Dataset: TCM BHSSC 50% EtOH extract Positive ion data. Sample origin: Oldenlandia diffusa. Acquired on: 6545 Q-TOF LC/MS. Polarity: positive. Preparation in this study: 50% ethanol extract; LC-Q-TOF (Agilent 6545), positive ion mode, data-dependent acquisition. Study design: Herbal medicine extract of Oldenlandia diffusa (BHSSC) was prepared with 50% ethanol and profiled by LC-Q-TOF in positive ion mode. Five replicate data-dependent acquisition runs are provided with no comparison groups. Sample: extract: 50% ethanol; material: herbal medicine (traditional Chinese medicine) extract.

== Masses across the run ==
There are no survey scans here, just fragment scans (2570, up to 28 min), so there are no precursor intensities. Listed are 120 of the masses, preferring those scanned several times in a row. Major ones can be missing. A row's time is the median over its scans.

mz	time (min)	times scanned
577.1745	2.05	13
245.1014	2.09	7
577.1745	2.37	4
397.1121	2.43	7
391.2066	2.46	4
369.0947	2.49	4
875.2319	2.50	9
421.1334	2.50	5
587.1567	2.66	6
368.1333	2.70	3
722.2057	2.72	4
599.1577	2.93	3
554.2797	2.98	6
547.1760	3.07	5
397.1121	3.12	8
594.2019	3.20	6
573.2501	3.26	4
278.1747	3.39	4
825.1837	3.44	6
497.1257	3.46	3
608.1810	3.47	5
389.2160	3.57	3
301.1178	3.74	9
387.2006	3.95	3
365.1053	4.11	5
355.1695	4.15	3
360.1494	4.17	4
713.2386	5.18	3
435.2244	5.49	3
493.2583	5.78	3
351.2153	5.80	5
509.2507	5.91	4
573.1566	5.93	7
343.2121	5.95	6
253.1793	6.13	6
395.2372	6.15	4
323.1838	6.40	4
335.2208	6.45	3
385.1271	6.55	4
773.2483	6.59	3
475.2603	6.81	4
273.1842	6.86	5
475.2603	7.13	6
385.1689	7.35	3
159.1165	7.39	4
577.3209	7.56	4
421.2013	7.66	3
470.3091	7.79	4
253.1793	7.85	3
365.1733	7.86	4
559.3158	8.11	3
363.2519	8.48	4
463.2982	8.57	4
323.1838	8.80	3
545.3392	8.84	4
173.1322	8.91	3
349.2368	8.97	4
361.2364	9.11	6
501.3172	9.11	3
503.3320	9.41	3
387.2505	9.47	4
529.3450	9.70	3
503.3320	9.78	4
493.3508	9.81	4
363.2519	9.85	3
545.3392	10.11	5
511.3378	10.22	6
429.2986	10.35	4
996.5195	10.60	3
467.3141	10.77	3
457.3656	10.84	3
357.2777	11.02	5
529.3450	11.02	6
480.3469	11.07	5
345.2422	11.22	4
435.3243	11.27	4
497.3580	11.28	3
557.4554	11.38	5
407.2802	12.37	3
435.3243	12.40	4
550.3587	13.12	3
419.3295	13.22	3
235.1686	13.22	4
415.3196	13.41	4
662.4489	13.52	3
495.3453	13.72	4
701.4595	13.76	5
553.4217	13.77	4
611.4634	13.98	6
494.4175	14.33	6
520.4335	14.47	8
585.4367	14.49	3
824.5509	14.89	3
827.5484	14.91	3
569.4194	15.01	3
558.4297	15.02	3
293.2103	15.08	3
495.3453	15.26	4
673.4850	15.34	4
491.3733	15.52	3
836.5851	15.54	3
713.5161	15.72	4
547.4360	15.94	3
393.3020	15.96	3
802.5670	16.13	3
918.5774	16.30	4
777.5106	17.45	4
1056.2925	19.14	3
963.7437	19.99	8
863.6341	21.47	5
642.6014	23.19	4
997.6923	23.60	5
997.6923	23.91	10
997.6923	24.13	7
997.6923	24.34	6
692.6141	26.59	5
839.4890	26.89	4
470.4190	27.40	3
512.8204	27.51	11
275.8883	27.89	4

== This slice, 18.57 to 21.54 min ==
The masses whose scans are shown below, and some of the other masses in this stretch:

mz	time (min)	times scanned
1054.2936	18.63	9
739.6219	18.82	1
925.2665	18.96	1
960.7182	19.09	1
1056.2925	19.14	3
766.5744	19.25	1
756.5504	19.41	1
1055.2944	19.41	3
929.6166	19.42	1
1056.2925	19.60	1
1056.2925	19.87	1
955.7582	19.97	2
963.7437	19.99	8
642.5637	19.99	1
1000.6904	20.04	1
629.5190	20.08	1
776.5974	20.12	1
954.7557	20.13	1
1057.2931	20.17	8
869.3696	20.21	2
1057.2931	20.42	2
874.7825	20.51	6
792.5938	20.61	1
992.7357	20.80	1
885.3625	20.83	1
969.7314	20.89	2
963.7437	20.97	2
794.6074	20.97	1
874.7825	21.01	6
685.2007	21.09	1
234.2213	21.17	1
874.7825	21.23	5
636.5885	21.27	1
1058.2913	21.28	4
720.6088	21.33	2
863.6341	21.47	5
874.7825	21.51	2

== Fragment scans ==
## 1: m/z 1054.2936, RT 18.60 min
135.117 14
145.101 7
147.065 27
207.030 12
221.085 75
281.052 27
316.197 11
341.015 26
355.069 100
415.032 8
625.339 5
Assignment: Fragments with one fitting formula: 145.101 C11H13+, 135.117 C10H15+. No confident formula. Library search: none.

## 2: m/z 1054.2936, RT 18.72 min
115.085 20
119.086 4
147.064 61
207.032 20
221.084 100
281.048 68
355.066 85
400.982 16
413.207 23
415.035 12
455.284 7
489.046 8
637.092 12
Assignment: Likely siloxane background ion. A better scan would help confirm this.

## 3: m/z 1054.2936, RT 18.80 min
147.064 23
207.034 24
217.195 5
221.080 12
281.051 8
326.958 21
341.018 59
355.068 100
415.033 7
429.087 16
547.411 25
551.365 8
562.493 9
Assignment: Likely siloxane background ion. A better scan would help confirm this.

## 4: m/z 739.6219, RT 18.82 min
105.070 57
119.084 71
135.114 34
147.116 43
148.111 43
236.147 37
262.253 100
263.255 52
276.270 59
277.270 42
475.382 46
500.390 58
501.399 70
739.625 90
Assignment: Fragments with one fitting formula: 148.111 C10H14N+, 105.070 C8H9+. No confident formula. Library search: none.

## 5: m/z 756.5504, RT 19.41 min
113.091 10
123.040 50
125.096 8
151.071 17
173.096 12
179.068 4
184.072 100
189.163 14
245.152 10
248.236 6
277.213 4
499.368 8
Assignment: Lipid: PC 34:3 (C42H78NO8P, [M+H]+).

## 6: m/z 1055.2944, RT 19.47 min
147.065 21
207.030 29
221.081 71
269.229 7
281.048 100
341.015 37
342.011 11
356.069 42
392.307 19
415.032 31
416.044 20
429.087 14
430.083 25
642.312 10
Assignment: Likely siloxane background ion.

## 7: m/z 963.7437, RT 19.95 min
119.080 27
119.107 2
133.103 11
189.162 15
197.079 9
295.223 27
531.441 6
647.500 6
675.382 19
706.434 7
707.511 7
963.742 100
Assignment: Ion formula probably C62H100NaO6+.

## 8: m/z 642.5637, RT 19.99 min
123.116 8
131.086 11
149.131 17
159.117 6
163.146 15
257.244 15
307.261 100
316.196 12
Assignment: Fragments with one fitting formula: 159.117 C12H15+, 131.086 C10H11+, 123.116 C9H15+. No confident formula. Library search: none.

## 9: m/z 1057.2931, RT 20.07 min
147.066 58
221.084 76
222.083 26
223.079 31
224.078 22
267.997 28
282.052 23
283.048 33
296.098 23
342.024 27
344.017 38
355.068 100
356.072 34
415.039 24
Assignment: Likely siloxane background ion. A better scan would help confirm this.

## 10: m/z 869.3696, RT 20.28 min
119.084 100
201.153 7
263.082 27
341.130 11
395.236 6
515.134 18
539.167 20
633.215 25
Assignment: Ion formula probably C53H59O7P2+.

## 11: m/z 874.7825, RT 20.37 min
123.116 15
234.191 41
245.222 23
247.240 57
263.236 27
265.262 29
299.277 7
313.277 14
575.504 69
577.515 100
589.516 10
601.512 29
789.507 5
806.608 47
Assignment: Lipid: TG 52:3 (C55H100O6, [M+NH4]+).

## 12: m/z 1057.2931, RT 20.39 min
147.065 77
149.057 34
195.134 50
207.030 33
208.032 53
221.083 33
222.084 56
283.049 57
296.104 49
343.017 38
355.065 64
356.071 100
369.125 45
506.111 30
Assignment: Likely siloxane background ion.

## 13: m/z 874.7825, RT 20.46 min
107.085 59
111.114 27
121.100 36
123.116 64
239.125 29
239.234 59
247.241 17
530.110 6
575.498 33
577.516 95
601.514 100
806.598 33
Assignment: [M+NH4]+ of TG 52:3, C55H100O6 (rule-based lipid annotation).

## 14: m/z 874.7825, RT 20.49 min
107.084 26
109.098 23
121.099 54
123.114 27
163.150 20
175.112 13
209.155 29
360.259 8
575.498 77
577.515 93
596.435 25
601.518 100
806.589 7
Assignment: Lipid: TG 52:3 (C55H100O6, [M+NH4]+).

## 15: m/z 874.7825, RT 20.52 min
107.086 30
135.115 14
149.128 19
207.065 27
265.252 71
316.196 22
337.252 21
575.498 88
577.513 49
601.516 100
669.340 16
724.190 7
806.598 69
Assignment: [M+NH4]+ of TG 52:3, C55H100O6 (rule-based lipid annotation).

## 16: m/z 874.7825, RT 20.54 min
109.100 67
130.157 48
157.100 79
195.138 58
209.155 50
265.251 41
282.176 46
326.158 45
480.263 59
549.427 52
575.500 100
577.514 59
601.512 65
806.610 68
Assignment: The ion is C55H104NO6+. Class: Glycerolipids.

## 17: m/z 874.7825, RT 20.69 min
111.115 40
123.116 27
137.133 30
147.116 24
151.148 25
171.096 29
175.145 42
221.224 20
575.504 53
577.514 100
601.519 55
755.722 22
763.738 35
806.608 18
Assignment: The ion is C55H104NO6+. Class: Glycerolipids.

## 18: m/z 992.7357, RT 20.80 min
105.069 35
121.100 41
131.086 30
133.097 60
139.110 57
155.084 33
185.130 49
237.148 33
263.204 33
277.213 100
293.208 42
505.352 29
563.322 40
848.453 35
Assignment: Fragments with one fitting formula: 131.086 C10H11+, 105.069 C8H9+. No confident formula. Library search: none.

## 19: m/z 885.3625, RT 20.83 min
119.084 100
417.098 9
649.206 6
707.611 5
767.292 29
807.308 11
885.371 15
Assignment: Losses from the precursor: C6H6 to 807.308. Ion formula probably C53H59O8P2+.
Candidates for C53H58O8P2 [M+H]+, with the chance of each: CC(C)(c1ccccc1)c1ccc(OP2(=O)OCC3(CO2)COP(=O)(Oc2ccc(C(C)(C)c4ccccc4)cc2C(C)(C)c2ccccc2)OC3)c(C(C)(C)c2ccccc2)c1 0.30; none of these 0.70

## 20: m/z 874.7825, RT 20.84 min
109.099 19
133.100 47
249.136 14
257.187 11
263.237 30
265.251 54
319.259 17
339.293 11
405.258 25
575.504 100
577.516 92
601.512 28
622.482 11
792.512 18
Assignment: [M+NH4]+ of TG 52:3, C55H100O6 (rule-based lipid annotation).

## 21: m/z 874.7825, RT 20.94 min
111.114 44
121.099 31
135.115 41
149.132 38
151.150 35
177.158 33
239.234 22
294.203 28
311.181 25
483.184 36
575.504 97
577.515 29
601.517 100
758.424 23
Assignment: Level 3: TG 52:3 | C55H100O6 | [M+NH4]+.

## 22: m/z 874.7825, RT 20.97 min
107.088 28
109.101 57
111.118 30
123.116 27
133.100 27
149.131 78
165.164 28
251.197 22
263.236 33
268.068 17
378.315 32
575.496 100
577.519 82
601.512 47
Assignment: The ion is C55H104NO6+.

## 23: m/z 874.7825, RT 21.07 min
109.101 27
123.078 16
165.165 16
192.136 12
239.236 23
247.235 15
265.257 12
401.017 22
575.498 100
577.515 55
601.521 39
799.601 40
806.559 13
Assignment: Level 3: TG 52:3 | C55H100O6 | [M+NH4]+. Only the total of carbons and double bonds is known.

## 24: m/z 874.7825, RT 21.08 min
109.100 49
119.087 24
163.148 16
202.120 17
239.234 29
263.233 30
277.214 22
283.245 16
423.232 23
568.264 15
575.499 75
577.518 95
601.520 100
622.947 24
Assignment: Level 3: TG 52:3 | C55H100O6 | [M+NH4]+.

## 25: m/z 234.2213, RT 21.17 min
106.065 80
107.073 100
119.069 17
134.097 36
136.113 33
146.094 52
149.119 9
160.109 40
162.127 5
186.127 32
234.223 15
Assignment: Ion C16H28N+, likely [M+H]+ of C16H27N; structure open.
Candidates for C16H27N [M+H]+, with the chance of each: 4-decylaniline, CCCCCCCCCCc1ccc(N)cc1 0.16; 2,4-dibutyl-6-propan-2-ylpyridine, CCCCc1cc(CCCC)nc(C(C)C)c1 0.05; 3-decylaniline, CCCCCCCCCCc1cccc(N)c1 0.04; none of these 0.75

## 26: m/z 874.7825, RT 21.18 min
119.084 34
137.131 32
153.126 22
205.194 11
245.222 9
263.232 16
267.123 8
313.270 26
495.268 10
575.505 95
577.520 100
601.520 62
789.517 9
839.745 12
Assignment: [M+NH4]+ of TG 52:3, C55H100O6 (rule-based lipid annotation).

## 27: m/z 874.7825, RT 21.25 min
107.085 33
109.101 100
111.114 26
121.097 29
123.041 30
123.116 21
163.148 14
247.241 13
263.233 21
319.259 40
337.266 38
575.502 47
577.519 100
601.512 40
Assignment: [M+NH4]+ of TG 52:3, C55H100O6 (rule-based lipid annotation).

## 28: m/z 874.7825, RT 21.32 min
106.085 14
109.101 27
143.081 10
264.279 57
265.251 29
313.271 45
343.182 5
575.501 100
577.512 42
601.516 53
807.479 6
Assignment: The ion is C55H104NO6+. Class: Glycerolipids.

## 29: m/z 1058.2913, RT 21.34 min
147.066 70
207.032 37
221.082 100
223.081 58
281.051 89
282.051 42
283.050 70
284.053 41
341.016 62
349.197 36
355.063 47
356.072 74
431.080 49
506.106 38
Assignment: Likely siloxane background ion. A better scan would help confirm this.

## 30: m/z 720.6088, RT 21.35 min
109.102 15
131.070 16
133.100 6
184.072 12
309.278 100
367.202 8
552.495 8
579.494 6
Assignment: Fragments with one fitting formula: 133.100 C10H13+, 109.102 C8H13+. Candidate ion formulas, none certain: C44H82NO6+ 0.21. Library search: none.

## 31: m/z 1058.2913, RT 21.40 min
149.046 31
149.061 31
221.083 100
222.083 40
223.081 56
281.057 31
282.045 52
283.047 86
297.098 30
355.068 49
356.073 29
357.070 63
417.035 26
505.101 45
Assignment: Likely siloxane background ion. A better scan would help confirm this.

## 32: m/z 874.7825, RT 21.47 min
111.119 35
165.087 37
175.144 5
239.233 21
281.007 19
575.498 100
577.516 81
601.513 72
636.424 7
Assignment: Level 3: TG 52:3 | C55H100O6 | [M+NH4]+. Sum composition; the individual chains are not resolved.

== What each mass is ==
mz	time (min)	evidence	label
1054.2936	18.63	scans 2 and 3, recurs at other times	probably a siloxane background ion (perhaps background, or a peak's tail)
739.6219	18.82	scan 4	unknown
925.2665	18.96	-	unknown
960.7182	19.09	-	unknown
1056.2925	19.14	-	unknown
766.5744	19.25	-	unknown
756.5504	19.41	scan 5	PC 34:3, C42H78NO8P [M+H]+
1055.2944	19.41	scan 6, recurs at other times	probably a siloxane background ion (perhaps background, or a peak's tail)
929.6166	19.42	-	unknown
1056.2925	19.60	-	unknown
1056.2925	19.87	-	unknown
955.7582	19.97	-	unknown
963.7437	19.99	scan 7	tentatively C62H100NaO6+
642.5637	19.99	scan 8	unknown
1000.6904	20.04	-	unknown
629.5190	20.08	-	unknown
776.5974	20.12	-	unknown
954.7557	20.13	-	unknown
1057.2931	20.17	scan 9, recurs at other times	probably a siloxane background ion (perhaps background, or a peak's tail)
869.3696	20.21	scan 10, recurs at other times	tentatively C53H59O7P2+ (perhaps background, or a peak's tail)
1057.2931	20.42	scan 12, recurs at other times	probably a siloxane background ion (perhaps background, or a peak's tail)
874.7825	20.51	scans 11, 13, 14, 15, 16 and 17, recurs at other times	TG 52:3, C55H100O6 [M+NH4]+ (perhaps background, or a peak's tail)
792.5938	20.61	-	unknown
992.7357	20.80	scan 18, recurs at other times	unknown (perhaps background, or a peak's tail)
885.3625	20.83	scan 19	tentatively C53H59O8P2+
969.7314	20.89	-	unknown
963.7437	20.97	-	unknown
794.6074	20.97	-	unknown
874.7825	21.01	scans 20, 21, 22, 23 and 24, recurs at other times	TG 52:3, C55H100O6 [M+NH4]+ (perhaps background, or a peak's tail)
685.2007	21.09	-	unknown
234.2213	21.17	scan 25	probably C16H27N [M+H]+
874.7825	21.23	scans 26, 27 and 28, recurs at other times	TG 52:3, C55H100O6 [M+NH4]+ (perhaps background, or a peak's tail)
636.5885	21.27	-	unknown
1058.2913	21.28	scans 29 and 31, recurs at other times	probably a siloxane background ion (perhaps background, or a peak's tail)
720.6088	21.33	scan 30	unknown
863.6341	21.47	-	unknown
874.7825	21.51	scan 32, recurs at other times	TG 52:3, C55H100O6 [M+NH4]+ (perhaps background, or a peak's tail)